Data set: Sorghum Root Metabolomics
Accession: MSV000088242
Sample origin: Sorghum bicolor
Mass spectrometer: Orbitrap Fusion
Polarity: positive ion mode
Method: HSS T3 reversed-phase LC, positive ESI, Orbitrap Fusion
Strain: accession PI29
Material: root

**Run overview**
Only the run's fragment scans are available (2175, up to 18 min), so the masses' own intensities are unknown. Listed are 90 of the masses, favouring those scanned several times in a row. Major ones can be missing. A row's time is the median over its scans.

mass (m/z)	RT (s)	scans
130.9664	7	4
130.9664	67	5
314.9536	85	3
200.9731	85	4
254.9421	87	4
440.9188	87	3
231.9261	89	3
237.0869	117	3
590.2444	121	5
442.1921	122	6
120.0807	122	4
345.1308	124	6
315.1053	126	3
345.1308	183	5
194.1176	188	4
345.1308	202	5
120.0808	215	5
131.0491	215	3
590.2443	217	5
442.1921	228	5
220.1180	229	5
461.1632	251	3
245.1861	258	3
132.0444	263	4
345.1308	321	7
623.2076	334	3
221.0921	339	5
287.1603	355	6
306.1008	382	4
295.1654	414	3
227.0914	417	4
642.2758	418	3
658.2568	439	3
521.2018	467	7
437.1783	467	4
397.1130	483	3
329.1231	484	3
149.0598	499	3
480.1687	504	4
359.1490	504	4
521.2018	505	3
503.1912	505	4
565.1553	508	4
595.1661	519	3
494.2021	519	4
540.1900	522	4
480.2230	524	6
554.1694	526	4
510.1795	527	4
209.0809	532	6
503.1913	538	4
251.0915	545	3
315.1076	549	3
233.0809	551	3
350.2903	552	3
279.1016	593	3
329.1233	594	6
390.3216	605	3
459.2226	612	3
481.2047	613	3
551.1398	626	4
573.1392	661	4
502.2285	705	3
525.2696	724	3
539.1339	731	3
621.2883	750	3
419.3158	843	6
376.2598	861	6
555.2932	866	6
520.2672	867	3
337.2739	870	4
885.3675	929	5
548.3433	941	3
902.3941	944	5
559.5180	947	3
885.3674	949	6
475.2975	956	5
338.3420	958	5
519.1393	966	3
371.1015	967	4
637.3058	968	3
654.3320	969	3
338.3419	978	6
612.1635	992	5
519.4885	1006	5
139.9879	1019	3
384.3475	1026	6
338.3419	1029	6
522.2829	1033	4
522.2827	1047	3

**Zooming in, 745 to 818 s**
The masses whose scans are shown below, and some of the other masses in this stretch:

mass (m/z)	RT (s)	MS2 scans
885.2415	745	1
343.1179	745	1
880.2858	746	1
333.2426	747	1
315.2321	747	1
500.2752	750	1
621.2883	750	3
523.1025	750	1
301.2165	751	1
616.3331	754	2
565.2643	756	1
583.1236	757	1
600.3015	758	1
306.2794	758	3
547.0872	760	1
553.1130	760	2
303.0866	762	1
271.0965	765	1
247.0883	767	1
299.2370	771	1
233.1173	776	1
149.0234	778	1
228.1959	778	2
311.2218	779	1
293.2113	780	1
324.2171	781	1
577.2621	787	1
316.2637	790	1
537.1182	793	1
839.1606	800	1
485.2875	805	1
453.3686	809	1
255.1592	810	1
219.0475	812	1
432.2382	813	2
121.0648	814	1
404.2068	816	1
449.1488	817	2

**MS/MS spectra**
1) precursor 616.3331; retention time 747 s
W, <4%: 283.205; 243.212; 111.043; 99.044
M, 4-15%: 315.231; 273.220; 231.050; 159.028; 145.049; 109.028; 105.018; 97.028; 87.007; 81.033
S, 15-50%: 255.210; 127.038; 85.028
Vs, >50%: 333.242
Ion C30H50NO12+, likely [M+NH4]+ of C30H46O12; structure open. Class: Prenol lipids.
Peak assignments: 333.242 C21H33O3+; 315.231 C21H31O2+; 273.220 C19H29O+; 255.210 C19H27+; 231.050 C9H11O7+; 159.028 C6H7O5+; 145.049 C6H9O4+; 127.038 C6H7O3+; 109.028 C6H5O2+; 105.018 C3H5O4+; 97.028 C5H5O2+; 87.007 C3H3O3+; 85.028 C4H5O2+; 81.033 C5H5O+

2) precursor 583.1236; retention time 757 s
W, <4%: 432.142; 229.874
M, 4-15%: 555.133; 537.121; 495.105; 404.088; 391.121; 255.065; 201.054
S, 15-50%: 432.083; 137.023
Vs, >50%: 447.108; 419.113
Ion formula probably C32H23O11+.

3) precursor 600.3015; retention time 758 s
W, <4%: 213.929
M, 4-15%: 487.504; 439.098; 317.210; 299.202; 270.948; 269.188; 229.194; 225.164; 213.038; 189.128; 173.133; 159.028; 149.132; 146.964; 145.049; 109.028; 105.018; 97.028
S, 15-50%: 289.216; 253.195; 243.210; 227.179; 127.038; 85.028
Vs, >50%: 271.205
Ion C29H46NO12+, likely [M+NH4]+ of C29H42O12; structure open.
Peak assignments: 317.210 C20H29O3+; 289.216 C19H29O2+; 271.205 C19H27O+; 253.195 C19H25+; 243.210 C18H27+; 229.194 C17H25+; 227.179 C17H23+; 225.164 C17H21+; 213.038 C9H9O6+; 173.133 C13H17+; 159.028 C6H7O5+; 149.132 C11H17+; 145.049 C6H9O4+; 127.038 C6H7O3+; 109.028 C6H5O2+; 105.018 C3H5O4+; 97.028 C5H5O2+; 85.028 C4H5O2+

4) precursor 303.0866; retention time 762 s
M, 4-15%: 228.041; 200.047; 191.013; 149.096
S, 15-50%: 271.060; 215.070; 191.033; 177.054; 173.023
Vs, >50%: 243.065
Ion C16H15O6+, likely [M+H]+ of C16H14O6; structure open.
Peak assignments: 271.060 C15H11O5+ (loss of CH4O); 243.065 C14H11O4+ (loss of C2H4O2); 215.070 C13H11O3+ (loss of C3H4O3); 191.033 C10H7O4+ (loss of C6H8O2); 177.054 C10H9O3+ (loss of C6H6O3)

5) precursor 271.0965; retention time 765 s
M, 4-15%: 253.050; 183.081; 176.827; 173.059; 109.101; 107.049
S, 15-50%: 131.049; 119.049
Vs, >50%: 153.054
Ion C16H15O4+, likely [M+H]+ of C16H14O4; structure open. Class: Isoflavonoids.
Peak assignments: 173.059 C11H9O2+ (loss of C5H6O2); 153.054 C8H9O3+ (loss of C8H6O); 131.049 C9H7O+ (loss of C7H8O3); 119.049 C8H7O+ (loss of C8H8O3); 107.049 C7H7O+ (loss of C9H8O3)

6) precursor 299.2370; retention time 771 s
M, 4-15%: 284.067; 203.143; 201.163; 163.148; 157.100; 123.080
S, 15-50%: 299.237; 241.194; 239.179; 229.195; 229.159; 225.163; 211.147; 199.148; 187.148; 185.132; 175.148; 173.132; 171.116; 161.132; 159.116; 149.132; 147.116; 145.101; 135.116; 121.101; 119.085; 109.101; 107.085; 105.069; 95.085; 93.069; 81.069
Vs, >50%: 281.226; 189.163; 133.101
Composition C21H31O+; not identified further. Class: Steroids and steroid derivatives.
Peak assignments: 299.237 C21H31O+ precursor; 281.226 C21H29+ (loss of H2O); 241.194 C18H25+ (loss of C3H6O); 239.179 C18H23+ (loss of C3H8O); 229.195 C17H25+ (loss of C4H6O); 229.159 C16H21O+ (loss of C5H10); 225.163 C17H21+ (loss of C4H10O); 211.147 C16H19+ (loss of C5H12O); 203.143 C14H19O+ (loss of C7H12); 201.163 C15H21+ (loss of C6H10O); 199.148 C15H19+ (loss of C6H12O); 189.163 C14H21+ (loss of C7H10O); 187.148 C14H19+ (loss of C7H12O); 185.132 C14H17+ (loss of C7H14O); 175.148 C13H19+ (loss of C8H12O); 173.132 C13H17+ (loss of C8H14O); 171.116 C13H15+ (loss of C8H16O); 163.148 C12H19+ (loss of C9H12O); 161.132 C12H17+ (loss of C9H14O); 159.116 C12H15+ (loss of C9H16O); 157.100 C12H13+ (loss of C9H18O); 149.132 C11H17+ (loss of C10H14O); 147.116 C11H15+ (loss of C10H16O); 145.101 C11H13+ (loss of C10H18O); 135.116 C10H15+ (loss of C11H16O); 133.101 C10H13+ (loss of C11H18O); 123.080 C8H11O+ (loss of C13H20); 121.101 C9H13+ (loss of C12H18O); 119.085 C9H11+ (loss of C12H20O); 109.101 C8H13+ (loss of C13H18O); 107.085 C8H11+ (loss of C13H20O); 105.069 C8H9+ (loss of C13H22O); 95.085 C7H11+; 93.069 C7H9+; 81.069 C6H9+

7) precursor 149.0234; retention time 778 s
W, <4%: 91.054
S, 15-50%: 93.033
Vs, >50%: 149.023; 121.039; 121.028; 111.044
Composition C8H5O3+; not identified further.
Peak assignments: 149.023 C8H5O3+ precursor; 121.028 C7H5O2+ (loss of CO); 93.033 C6H5O+ (loss of C2O2)

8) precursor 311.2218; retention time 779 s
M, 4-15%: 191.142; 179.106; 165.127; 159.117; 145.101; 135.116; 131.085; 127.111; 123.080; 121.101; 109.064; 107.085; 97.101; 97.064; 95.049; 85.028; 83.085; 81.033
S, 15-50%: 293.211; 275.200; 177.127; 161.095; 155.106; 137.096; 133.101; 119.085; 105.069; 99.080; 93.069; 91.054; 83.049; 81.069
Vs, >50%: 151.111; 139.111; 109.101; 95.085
Composition C18H31O4+; not identified further.
Peak assignments: 293.211 C18H29O3+ (loss of H2O); 275.200 C18H27O2+ (loss of 2 H2O); 191.142 C13H19O+ (loss of C5H12O3); 179.106 C11H15O2+ (loss of C7H16O2); 177.127 C12H17O+ (loss of C6H14O3); 165.127 C11H17O+ (loss of C7H14O3); 161.095 C11H13O+; 159.117 C12H15+; 155.106 C9H15O2+ (loss of C9H16O2); 151.111 C10H15O+ (loss of C8H16O3); 145.101 C11H13+; 139.111 C9H15O+ (loss of C9H16O3); 137.096 C9H13O+ (loss of C9H18O3); 135.116 C10H15+ (loss of C8H16O4); 133.101 C10H13+ (loss of C8H18O4); 131.085 C10H11+; 127.111 C8H15O+ (loss of C10H16O3); 123.080 C8H11O+ (loss of C10H20O3); 121.101 C9H13+ (loss of C9H18O4); 119.085 C9H11+ (loss of C9H20O4); 109.101 C8H13+; 109.064 C7H9O+; 107.085 C8H11+; 105.069 C8H9+; 99.080 C6H11O+; 97.101 C7H13+; 97.064 C6H9O+; 95.085 C7H11+; 95.049 C6H7O+; 93.069 C7H9+; 91.054 C7H7+; 85.028 C4H5O2+; 83.085 C6H11+; 83.049 C5H7O+; 81.069 C6H9+; 81.033 C5H5O+

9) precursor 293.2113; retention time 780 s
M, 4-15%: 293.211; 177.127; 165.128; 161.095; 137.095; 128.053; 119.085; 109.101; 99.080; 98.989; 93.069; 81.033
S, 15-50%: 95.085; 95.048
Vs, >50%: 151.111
Composition C18H29O3+; not identified further.
Chance of each structure for C18H28O3 [M+H]+: 12% CCCCCc1ccc(C=CCCCCCCC(=O)O)o1 (in silico); 88% other
Peak assignments: 293.211 C18H29O3+ precursor; 177.127 C12H17O+ (loss of C6H12O2); 161.095 C11H13O+ (loss of C7H16O2); 151.111 C10H15O+ (loss of C8H14O2); 137.095 C9H13O+ (loss of C9H16O2); 119.085 C9H11+ (loss of C9H18O3); 109.101 C8H13+ (loss of C10H16O3); 99.080 C6H11O+ (loss of C12H18O2); 95.085 C7H11+ (loss of C11H18O3); 95.048 C6H7O+ (loss of C12H22O2); 93.069 C7H9+; 81.033 C5H5O+

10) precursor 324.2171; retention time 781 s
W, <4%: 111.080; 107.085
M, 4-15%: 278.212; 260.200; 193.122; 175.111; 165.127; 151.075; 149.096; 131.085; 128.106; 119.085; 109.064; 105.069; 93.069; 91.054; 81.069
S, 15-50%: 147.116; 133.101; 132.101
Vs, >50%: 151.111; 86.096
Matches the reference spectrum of JA-L-Ile. Formula C18H29NO4, ion [M+H]+, structure CCC=CCC1C(=O)CCC1CC(=O)NC(C(=O)O)C(C)CC. Regioisomers cannot be ruled out by MS2.
Peak assignments: 260.200 C17H26NO+ (loss of CH2O2 + H2O); 193.122 C12H17O2+ (loss of C6H13NO2); 175.111 C12H15O+ (loss of C6H15NO3); 165.127 C11H17O+ (loss of C7H13NO3); 151.111 C10H15O+ (loss of C8H15NO3); 149.096 C10H13O+ (loss of C8H17NO3); 147.116 C11H15+ (loss of C7H15NO4); 133.101 C10H13+ (loss of C8H17NO4); 132.101 C6H14NO2+ (loss of C12H16O2); 131.085 C10H11+ (loss of C8H19NO4); 128.106 C7H14NO+ (loss of C11H16O3); 119.085 C9H11+; 111.080 C7H11O+; 109.064 C7H9O+; 107.085 C8H11+; 105.069 C8H9+; 93.069 C7H9+; 91.054 C7H7+; 86.096 C5H12N+; 81.069 C6H9+

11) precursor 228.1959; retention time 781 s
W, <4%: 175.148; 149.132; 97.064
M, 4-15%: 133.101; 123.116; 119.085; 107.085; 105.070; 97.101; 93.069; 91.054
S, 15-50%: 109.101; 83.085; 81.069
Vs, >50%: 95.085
Composition C13H26NO2+; not identified further.
Peak assignments: 133.101 C10H13+; 123.116 C9H15+ (loss of C4H11NO2); 119.085 C9H11+; 109.101 C8H13+ (loss of C5H13NO2); 107.085 C8H11+; 105.070 C8H9+; 97.101 C7H13+ (loss of C6H13NO2); 95.085 C7H11+ (loss of C6H15NO2); 93.069 C7H9+; 91.054 C7H7+; 83.085 C6H11+ (loss of C7H15NO2); 81.069 C6H9+ (loss of C7H17NO2)

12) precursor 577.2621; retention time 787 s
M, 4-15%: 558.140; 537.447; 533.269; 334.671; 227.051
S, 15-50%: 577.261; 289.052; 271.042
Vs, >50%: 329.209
Ion formula probably C28H42NaO11+.

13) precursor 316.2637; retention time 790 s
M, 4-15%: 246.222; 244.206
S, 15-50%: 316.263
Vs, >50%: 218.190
Composition C21H34NO+; not identified further.
Peak assignments: 316.263 C21H34NO+ precursor; 246.222 C17H28N+ (loss of C4H6O); 244.206 C17H26N+ (loss of C4H8O); 218.190 C15H24N+ (loss of C6H10O)

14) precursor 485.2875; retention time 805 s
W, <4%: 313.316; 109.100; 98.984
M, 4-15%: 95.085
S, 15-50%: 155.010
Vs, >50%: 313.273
Level 3: C22H45O9P | [M+H]+ | LPG 16:0 or isomer. Branching and the place of the chain on the backbone are not determined. Class: lysophosphatidylglycerol.
Peak assignments: 313.273 C19H37O3+ (loss of C3H9O6P); 155.010 C3H8O5P+; 109.100 C8H13+

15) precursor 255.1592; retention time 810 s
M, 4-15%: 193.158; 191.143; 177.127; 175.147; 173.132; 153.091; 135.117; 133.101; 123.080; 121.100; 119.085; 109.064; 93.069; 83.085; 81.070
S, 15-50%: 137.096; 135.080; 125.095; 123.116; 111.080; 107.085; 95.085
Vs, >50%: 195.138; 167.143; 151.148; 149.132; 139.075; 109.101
Composition C14H23O4+; not identified further.
Peak assignments: 195.138 C12H19O2+ (loss of C2H4O2); 193.158 C13H21O+ (loss of CH2O3); 191.143 C13H19O+ (loss of CH2O2 + H2O); 177.127 C12H17O+ (loss of C2H6O3); 175.147 C13H19+ (loss of CH4O4); 173.132 C13H17+; 167.143 C11H19O+ (loss of C3H4O3); 153.091 C9H13O2+ (loss of C5H10O2); 151.148 C11H19+ (loss of C3H4O4); 149.132 C11H17+ (loss of C3H6O4); 139.075 C8H11O2+ (loss of C6H12O2); 137.096 C9H13O+ (loss of C5H10O3); 135.117 C10H15+ (loss of C4H8O4); 135.080 C9H11O+ (loss of C5H12O3); 133.101 C10H13+ (loss of C4H10O4); 125.095 C8H13O+ (loss of C6H10O3); 123.116 C9H15+ (loss of C5H8O4); 123.080 C8H11O+ (loss of C6H12O3); 121.100 C9H13+ (loss of C5H10O4); 119.085 C9H11+ (loss of C5H12O4); 111.080 C7H11O+ (loss of C7H12O3); 109.101 C8H13+ (loss of C6H10O4); 109.064 C7H9O+ (loss of C7H14O3); 107.085 C8H11+ (loss of C6H12O4); 95.085 C7H11+ (loss of C7H12O4); 93.069 C7H9+ (loss of C7H14O4); 83.085 C6H11+ (loss of C8H12O4); 81.070 C6H9+ (loss of C8H14O4)

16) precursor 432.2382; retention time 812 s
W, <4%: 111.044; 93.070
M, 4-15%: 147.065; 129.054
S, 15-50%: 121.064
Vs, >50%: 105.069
Ion C24H34NO6+, likely [M+NH4]+ of C24H30O6; structure open.
Peak assignments: 147.065 C6H11O4+; 129.054 C6H9O3+; 121.064 C8H9O+; 105.069 C8H9+

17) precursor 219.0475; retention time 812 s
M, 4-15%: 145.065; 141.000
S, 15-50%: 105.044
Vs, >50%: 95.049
Best structure, with high confidence: Diphenylsulfone, O=S(=O)(c1ccccc1)c1ccccc1 (C12H10O2S, [M+H]+). Class: Benzene and substituted derivatives.
Chance of each structure for C12H10O2S [M+H]+: 96% Diphenylsulfone, O=S(=O)(c1ccccc1)c1ccccc1; 4% other
Peak assignments: 145.065 C10H9O+ (loss of C2H2OS); 141.000 C6H5O2S+ (loss of C6H6); 95.049 C6H7O+ (loss of C6H4OS)

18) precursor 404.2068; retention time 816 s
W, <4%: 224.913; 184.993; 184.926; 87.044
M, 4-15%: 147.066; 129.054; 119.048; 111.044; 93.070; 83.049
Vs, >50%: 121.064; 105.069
Ion C22H30NO6+, likely [M+NH4]+ of C22H26O6; structure open.
Chance of each structure for C22H26O6 [M+NH4]+: 47% Cc1ccc(C2OC3COC(c4ccc(C)cc4)OC3C(C(O)CO)O2)cc1; 9% Cc1ccc(C2OCC(C(O)C(O)C3COC(c4ccc(C)cc4)O3)O2)cc1; 4% Cc1ccccc1C1OC2COC(c3ccccc3C)OC2C(C(O)CO)O1; 3% Cc1ccc(C2OCC(C3OC(c4ccc(C)cc4)OC3C(O)CO)O2)cc1; 37% other
Peak assignments: 147.066 C6H11O4+; 129.054 C6H9O3+; 121.064 C8H9O+; 119.048 C8H7O+; 111.044 C6H7O2+; 105.069 C8H9+; 93.070 C7H9+; 83.049 C5H7O+

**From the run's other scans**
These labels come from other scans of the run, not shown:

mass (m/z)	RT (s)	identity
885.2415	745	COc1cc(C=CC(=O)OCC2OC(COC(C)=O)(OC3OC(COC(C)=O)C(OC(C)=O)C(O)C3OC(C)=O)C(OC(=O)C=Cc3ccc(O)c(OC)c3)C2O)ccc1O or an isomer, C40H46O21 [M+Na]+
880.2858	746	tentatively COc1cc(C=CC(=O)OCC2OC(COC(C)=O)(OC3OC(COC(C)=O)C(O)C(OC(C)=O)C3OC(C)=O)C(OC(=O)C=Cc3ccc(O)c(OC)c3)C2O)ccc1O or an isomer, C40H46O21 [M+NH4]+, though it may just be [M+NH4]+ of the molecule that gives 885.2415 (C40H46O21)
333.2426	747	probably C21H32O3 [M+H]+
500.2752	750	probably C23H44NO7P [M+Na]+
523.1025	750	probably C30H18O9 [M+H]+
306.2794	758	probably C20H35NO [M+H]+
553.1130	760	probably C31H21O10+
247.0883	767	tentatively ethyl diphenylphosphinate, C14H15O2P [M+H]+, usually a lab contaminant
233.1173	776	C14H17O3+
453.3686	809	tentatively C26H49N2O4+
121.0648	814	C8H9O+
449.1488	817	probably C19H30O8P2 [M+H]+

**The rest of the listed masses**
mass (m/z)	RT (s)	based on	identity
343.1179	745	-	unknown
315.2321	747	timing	probably [M+H-H2O]+ of the molecule that gives 333.2426 (C21H32O3)
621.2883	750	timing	probably [M+Na]+ of the molecule that gives 616.3331 (C30H46O12)
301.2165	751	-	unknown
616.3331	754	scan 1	probably C30H46O12 [M+NH4]+
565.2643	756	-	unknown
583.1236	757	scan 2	tentatively C32H23O11+
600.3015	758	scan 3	probably C29H42O12 [M+NH4]+
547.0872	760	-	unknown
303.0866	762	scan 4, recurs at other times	probably C16H14O6 [M+H]+ (perhaps background, or a peak's tail)
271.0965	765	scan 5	probably C16H14O4 [M+H]+
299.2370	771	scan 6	C21H31O+
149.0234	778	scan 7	C8H5O3+
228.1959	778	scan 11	C13H26NO2+
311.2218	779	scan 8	C18H31O4+
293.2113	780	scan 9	C18H29O3+
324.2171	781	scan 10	putatively JA-L-Ile or an isomer, C18H29NO4 [M+H]+
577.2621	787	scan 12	tentatively C28H42NaO11+
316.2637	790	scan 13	C21H34NO+
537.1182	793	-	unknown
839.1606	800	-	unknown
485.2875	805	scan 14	tentatively LPG 16:0 or an isomer, C22H45O9P [M+H]+
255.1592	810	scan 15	C14H23O4+
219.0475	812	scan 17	Diphenylsulfone, C12H10O2S [M+H]+, usually a lab contaminant
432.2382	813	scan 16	probably C24H30O6 [M+NH4]+
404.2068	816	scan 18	probably C22H26O6 [M+NH4]+

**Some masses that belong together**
- At 747 s, 2 masses probably come from one molecule, C21H32O3: 333.2426 [M+H]+ and 315.2321 [M+H-H2O]+.
- At 754 s, 2 masses probably come from one molecule, C30H46O12: 616.3331 [M+NH4]+ and 621.2883 [M+Na]+.